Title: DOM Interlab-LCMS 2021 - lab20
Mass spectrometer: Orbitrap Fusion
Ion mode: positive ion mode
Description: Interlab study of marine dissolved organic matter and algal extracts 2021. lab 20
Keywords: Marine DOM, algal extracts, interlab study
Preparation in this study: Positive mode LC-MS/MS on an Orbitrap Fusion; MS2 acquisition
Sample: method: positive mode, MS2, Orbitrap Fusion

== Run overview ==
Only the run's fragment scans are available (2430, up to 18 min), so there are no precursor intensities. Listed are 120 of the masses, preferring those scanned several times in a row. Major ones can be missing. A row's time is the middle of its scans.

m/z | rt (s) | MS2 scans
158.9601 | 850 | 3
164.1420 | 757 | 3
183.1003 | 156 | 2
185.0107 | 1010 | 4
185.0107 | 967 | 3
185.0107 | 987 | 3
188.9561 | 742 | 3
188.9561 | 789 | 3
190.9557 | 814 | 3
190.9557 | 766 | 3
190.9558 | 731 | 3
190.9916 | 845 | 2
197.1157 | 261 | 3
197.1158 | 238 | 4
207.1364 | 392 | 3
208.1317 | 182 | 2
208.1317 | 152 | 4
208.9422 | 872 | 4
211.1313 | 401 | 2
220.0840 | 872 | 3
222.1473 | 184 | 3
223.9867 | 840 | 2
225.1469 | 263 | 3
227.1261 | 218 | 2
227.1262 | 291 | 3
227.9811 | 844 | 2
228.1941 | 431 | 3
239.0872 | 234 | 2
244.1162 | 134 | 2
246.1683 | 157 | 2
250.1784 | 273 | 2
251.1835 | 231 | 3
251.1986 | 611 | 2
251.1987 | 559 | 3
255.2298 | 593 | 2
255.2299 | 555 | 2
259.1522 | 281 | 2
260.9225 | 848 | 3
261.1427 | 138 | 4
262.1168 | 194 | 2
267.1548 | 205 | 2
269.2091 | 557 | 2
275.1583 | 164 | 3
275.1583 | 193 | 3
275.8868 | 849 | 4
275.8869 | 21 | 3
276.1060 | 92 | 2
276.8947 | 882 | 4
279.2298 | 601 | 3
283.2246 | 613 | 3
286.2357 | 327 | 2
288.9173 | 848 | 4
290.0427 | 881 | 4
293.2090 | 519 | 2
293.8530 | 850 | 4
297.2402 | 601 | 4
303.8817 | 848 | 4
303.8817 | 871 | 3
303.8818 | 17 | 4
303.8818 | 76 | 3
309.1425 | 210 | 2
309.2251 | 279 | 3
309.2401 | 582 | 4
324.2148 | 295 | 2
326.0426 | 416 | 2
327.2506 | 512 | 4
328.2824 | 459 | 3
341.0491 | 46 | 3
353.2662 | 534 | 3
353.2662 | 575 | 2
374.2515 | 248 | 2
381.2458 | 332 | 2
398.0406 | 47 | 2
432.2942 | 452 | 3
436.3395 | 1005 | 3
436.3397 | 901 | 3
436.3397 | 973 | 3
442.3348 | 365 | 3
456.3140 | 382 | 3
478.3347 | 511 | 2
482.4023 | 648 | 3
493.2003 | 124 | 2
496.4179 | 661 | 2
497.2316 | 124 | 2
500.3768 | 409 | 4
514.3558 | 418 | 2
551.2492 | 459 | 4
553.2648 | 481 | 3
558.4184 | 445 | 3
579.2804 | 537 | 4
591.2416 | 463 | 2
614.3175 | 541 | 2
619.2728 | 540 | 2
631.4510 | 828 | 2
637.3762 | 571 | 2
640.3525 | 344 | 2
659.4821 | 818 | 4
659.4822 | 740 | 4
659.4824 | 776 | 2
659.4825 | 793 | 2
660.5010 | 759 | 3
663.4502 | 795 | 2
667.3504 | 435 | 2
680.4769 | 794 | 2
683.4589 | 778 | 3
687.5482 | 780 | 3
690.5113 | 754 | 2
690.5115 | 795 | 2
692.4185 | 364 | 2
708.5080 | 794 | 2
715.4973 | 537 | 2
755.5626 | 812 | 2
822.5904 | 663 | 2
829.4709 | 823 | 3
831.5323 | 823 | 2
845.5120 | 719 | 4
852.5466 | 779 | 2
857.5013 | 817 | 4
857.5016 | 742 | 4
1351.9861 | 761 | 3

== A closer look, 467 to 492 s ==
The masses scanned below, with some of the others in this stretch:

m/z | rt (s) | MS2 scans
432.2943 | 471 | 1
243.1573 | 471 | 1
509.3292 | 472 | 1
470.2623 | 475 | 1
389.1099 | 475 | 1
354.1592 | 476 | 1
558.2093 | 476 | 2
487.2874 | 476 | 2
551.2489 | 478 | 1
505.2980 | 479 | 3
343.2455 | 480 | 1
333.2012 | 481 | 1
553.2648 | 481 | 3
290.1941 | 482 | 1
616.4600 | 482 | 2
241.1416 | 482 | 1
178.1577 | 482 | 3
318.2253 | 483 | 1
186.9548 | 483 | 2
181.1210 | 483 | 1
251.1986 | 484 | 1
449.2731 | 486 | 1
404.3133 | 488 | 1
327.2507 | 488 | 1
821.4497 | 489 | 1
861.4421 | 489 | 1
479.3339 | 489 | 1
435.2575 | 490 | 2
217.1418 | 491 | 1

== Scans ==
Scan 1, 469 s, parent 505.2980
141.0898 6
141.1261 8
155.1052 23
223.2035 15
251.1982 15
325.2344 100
Neutral losses: C6H12O6 to 325.2344. Low-mass fragments fit 155.1052 C9H15O2+, 141.1261 C9H17O+, 141.0898 C8H13O2+. Ranked ion formulas (unconfirmed): C25H45O10+ 0.25. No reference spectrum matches.

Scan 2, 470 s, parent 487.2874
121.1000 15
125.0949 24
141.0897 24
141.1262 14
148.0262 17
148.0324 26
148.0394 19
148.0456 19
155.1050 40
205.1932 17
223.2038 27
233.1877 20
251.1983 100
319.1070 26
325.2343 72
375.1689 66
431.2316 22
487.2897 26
Best ion formula, uncertain: C26H39N4O5+. This ion alone may not settle the call. Confidence 0.83.
Fragment ions: 487.2897 C26H39N4O5+ (precursor) | 325.2343 C19H33O4+ | 251.1983 C16H27O2+ | 233.1877 C16H25O+ | 223.2038 C15H27O+ | 205.1932 C15H25+ | 155.1050 C9H15O2+ | 148.0262 C7H4N2O2+• | 141.1262 C9H17O+ | 141.0897 C8H13O2+ | 125.0949 C8H13O+ | 121.1000 C9H13+

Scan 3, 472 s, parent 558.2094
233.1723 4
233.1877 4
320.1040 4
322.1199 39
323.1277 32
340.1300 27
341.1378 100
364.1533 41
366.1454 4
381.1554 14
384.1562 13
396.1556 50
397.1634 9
No formula scored well. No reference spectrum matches.

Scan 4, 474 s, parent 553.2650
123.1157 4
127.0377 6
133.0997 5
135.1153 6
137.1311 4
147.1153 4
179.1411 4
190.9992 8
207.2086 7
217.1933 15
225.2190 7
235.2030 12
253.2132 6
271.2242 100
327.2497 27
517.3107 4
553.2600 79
Low-mass fragments fit 135.1153 C10H15+, 127.0377 C6H7O3+. Ranked ion formulas (unconfirmed): C26H41N4O7S+ 0.12. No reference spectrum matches.

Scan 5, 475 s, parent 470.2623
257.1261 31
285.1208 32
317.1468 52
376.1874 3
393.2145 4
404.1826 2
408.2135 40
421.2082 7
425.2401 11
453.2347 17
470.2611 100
Composition C26H36N3O5+; not identified further. Confidence 0.92.
Fragment ions: 470.2611 C26H36N3O5+ (precursor) | 453.2347 C26H33N2O5+ | 425.2401 C25H33N2O4+ | 421.2082 C25H29N2O4+ | 408.2135 C25H30NO4+ | 393.2145 C24H29N2O3+ | 376.1874 C24H26NO3+ | 317.1468 C17H21N2O4+ | 285.1208 C16H17N2O3+ | 257.1261 C15H17N2O2+

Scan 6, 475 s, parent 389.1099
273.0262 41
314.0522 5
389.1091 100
Ranked ion formulas (unconfirmed): C22H17N2O5+ 0.38. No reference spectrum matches.

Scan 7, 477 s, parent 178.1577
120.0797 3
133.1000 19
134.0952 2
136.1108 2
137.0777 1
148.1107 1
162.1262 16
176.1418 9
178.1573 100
Ion C12H20N+, likely [M+H]+ of C12H19N; structure open. Confidence 0.98.
Fragment ions: 178.1573 C12H20N+ (precursor) | 162.1262 C11H16N+ | 148.1107 C10H14N+ | 136.1108 C9H14N+ | 134.0952 C9H12N+ | 133.1000 C10H13+ | 120.0797 C8H10N+
Candidates for C12H19N [M+H]+, with the chance of each: 2,6-Diisopropylaniline, CC(C)c1cccc(C(C)C)c1N, p=0.31 | not listed, p=0.69

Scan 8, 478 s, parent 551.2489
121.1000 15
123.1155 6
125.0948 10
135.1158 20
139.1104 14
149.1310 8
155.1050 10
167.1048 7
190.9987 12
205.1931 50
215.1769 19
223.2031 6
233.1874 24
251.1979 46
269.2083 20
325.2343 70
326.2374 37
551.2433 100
Low-mass fragments fit 155.1050 C9H15O2+, 149.1310 C11H17+, 139.1104 C9H15O+, 135.1158 C10H15+, 125.0948 C8H13O+, 123.1155 C9H15+, 121.1000 C9H13+. No formula scored well. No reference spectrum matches.

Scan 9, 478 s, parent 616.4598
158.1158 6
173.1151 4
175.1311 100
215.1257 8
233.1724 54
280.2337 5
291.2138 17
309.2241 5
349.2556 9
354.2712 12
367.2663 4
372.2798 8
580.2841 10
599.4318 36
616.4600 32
[M+NH4]+ of C30H62O11; a weak lead is PPG (10), CC(O)COC(C)COC(C)COC(C)COC(C)COC(C)COC(C)COC(C)COC(C)COC(C)CO or something close to it. Confidence 0.69.
Fragment ions: 616.4600 C30H66NO11+ (precursor) | 599.4318 C30H63O11+ | 367.2663 C18H39O7+ | 309.2241 C15H33O6+ | 291.2138 C15H31O5+ | 233.1724 C12H25O4+ | 215.1257 C11H19O4+ | 175.1311 C9H19O3+ | 173.1151 C9H17O3+ | 158.1158 C8H16NO2+
Candidates for C30H62O11 [M+NH4]+, with the chance of each: PPG (10), CC(O)COC(C)COC(C)COC(C)COC(C)COC(C)COC(C)COC(C)COC(C)COC(C)CO, p=0.27 | not listed, p=0.73

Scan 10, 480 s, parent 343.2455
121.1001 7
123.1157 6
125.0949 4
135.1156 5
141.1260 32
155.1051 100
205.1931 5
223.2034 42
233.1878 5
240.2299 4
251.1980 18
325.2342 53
A weak lead: MG 16:2;O, C19H34O5, [M+H]+. Confidence 0.54.
Fragment ions: 325.2342 C19H33O4+ | 251.1980 C16H27O2+ | 233.1878 C16H25O+ | 223.2034 C15H27O+ | 205.1931 C15H25+ | 155.1051 C9H15O2+ | 141.1260 C9H17O+ | 135.1156 C10H15+ | 125.0949 C8H13O+ | 123.1157 C9H15+ | 121.1001 C9H13+

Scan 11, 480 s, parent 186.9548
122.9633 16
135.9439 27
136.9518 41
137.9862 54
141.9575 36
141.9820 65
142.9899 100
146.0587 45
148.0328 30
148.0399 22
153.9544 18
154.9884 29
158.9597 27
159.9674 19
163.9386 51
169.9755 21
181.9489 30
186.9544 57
Reads as inorganic or metal-containing ion. Confidence 0.80.

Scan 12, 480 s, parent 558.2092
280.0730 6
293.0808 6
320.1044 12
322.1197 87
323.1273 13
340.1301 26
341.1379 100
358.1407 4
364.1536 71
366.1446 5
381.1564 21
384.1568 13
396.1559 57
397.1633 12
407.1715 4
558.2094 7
Neutral losses: C6H10O5 to 396.1559. No formula scored well. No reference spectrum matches.

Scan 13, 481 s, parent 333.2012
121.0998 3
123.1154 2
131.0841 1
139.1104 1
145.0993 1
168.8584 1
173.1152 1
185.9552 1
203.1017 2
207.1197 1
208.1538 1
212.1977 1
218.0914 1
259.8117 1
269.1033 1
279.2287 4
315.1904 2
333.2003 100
Best ion formula, uncertain: C18H30NaO4+. This ion alone may not settle the call.

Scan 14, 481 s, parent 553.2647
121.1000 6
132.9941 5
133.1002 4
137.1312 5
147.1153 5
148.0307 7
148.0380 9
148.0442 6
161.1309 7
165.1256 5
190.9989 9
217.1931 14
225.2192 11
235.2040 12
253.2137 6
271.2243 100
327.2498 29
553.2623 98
Low-mass fragments fit 161.1309 C12H17+, 137.1312 C10H17+, 121.1000 C9H13+. Ranked ion formulas (unconfirmed): C26H41N4O7S+ 0.47. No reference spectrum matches.

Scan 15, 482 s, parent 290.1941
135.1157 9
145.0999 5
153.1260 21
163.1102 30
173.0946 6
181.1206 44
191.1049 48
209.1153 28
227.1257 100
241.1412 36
Ion C14H28NO5+, likely [M+NH4]+ of C14H24O5; structure open. Confidence 0.99.
Fragment ions: 241.1412 C13H21O4+ | 227.1257 C12H19O4+ | 209.1153 C12H17O3+ | 191.1049 C12H15O2+ | 181.1206 C11H17O2+ | 173.0946 C12H13O+ | 163.1102 C11H15O+ | 153.1260 C10H17O+ | 145.0999 C11H13+ | 135.1157 C10H15+

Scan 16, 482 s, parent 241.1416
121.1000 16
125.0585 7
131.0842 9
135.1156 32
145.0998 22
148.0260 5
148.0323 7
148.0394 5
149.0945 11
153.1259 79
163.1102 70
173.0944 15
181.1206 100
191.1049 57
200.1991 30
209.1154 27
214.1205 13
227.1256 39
Composition C13H21O4+; not identified further. Confidence 1.00.
Fragment ions: 227.1256 C12H19O4+ | 209.1154 C12H17O3+ | 191.1049 C12H15O2+ | 181.1206 C11H17O2+ | 173.0944 C12H13O+ | 163.1102 C11H15O+ | 153.1259 C10H17O+ | 149.0945 C10H13O+ | 145.0998 C11H13+ | 135.1156 C10H15+ | 131.0842 C10H11+ | 125.0585 C7H9O2+ | 121.1000 C9H13+

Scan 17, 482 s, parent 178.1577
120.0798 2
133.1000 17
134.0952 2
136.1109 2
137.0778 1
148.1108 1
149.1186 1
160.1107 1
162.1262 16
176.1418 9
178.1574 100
Ion C12H20N+, likely [M+H]+ of C12H19N; structure open. Confidence 0.98.
Fragment ions: 178.1574 C12H20N+ (precursor) | 162.1262 C11H16N+ | 148.1108 C10H14N+ | 136.1109 C9H14N+ | 134.0952 C9H12N+ | 133.1000 C10H13+ | 120.0798 C8H10N+
Candidates for C12H19N [M+H]+, with the chance of each: 2,6-Diisopropylaniline, CC(C)c1cccc(C(C)C)c1N, p=0.31 | not listed, p=0.69

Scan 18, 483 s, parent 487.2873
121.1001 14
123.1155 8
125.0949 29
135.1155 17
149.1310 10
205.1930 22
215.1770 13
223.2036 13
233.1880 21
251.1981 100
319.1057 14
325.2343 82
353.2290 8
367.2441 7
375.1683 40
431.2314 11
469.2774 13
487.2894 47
Neutral losses: C6H10O5 to 325.2343. Low-mass fragments fit 149.1310 C11H17+, 135.1155 C10H15+, 125.0949 C8H13O+, 123.1155 C9H15+, 121.1001 C9H13+. No formula scored well. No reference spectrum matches.

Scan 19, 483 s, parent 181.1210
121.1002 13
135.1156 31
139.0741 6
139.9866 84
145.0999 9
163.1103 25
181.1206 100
Composition C11H17O2+; not identified further.

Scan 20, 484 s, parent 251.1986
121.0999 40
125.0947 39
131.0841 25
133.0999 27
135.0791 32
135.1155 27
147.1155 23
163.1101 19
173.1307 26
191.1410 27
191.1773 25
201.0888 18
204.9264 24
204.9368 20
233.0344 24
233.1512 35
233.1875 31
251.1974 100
Composition C16H27O2+; not identified further. Confidence 1.00.
Fragment ions: 251.1974 C16H27O2+ (precursor) | 233.1875 C16H25O+ | 191.1773 C14H23+ | 191.1410 C13H19O+ | 173.1307 C13H17+ | 163.1101 C11H15O+ | 147.1155 C11H15+ | 135.1155 C10H15+ | 135.0791 C9H11O+ | 133.0999 C10H13+ | 131.0841 C10H11+ | 125.0947 C8H13O+ | 121.0999 C9H13+

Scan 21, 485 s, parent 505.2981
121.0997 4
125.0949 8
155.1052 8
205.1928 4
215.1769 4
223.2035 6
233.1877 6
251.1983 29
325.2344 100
Neutral losses: C6H12O6 to 325.2344. Low-mass fragments fit 155.1052 C9H15O2+, 125.0949 C8H13O+. Ranked ion formulas (unconfirmed): C26H41N4O6+ 0.25. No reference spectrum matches.

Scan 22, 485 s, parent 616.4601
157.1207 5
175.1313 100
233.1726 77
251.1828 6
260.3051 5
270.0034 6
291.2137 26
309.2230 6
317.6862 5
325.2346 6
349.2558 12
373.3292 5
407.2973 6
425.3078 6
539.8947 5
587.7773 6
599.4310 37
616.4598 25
[M+NH4]+ of C30H62O11; a weak lead is PPG (10), CC(O)COC(C)COC(C)COC(C)COC(C)COC(C)COC(C)COC(C)COC(C)COC(C)CO or something close to it. Confidence 0.70.
Fragment ions: 616.4598 C30H66NO11+ (precursor) | 599.4310 C30H63O11+ | 425.3078 C21H45O8+ | 325.2346 C19H33O4+ | 291.2137 C15H31O5+ | 251.1828 C12H27O5+ | 233.1726 C12H25O4+ | 175.1313 C9H19O3+ | 157.1207 C9H17O2+
Candidates for C30H62O11 [M+NH4]+, with the chance of each: PPG (10), CC(O)COC(C)COC(C)COC(C)COC(C)COC(C)COC(C)COC(C)COC(C)COC(C)CO, p=0.27 | not listed, p=0.73

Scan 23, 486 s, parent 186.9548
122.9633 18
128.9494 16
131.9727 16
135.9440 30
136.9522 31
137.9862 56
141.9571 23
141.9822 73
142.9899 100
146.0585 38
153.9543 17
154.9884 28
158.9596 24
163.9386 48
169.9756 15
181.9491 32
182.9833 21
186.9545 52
Reads as inorganic or metal-containing ion. Confidence 0.80.

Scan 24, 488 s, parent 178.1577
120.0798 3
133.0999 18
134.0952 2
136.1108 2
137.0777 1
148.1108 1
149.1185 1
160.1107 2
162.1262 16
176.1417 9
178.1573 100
Ion C12H20N+, likely [M+H]+ of C12H19N; structure open. Confidence 0.98.
Fragment ions: 178.1573 C12H20N+ (precursor) | 162.1262 C11H16N+ | 148.1108 C10H14N+ | 136.1108 C9H14N+ | 134.0952 C9H12N+ | 133.0999 C10H13+ | 120.0798 C8H10N+
Candidates for C12H19N [M+H]+, with the chance of each: 2,6-Diisopropylaniline, CC(C)c1cccc(C(C)C)c1N, p=0.31 | not listed, p=0.69

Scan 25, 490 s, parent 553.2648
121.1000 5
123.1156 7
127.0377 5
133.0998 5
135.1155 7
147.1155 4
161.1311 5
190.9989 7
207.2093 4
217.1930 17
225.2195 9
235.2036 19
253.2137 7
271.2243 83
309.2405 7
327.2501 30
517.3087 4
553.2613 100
Ion C23H39F2N4O9+; neutral C23H38F2N4O9, RDBE 6; structure open.
Fragment ions: 553.2613 C23H39F2N4O9+ (precursor) | 327.2501 C19H35O4+ | 271.2243 C16H31O3+ | 253.2137 C16H29O2+ | 235.2036 C16H27O+ | 225.2195 C15H29O+ | 217.1930 C16H25+ | 207.2093 C15H27+ | 161.1311 C12H17+ | 147.1155 C11H15+ | 135.1155 C10H15+ | 133.0998 C10H13+ | 127.0377 C6H7O3+ | 123.1156 C9H15+ | 121.1000 C9H13+

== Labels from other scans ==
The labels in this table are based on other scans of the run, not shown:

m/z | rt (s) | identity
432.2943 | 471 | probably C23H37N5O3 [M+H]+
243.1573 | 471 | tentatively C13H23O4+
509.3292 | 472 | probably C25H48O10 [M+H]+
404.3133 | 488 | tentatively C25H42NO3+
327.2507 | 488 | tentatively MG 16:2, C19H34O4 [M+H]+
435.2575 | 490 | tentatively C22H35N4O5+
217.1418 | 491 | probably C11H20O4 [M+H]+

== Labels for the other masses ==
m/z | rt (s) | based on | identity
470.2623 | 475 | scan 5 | C26H36N3O5+
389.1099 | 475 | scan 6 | no label
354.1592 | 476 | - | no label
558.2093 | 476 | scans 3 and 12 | no label
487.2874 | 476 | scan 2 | tentatively C26H39N4O5+
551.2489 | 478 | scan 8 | no label
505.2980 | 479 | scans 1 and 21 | no label
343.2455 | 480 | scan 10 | tentatively MG 16:2;O, C19H34O5 [M+H]+
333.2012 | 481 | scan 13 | tentatively C18H30NaO4+
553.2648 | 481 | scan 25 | C23H39F2N4O9+
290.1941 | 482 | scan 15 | probably C14H24O5 [M+NH4]+
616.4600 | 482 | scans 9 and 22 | tentatively PPG (10) or an isomer, C30H62O11 [M+NH4]+, usually a lab contaminant
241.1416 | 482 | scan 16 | C13H21O4+
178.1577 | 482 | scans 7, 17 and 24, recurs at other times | probably C12H19N [M+H]+ (perhaps background, or a peak's tail)
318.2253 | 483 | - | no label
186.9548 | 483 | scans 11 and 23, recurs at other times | probably an inorganic or metal-containing ion (perhaps background, or a peak's tail)
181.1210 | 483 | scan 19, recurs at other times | probably C11H17O2+ (perhaps background, or a peak's tail)
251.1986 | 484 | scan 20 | C16H27O2+
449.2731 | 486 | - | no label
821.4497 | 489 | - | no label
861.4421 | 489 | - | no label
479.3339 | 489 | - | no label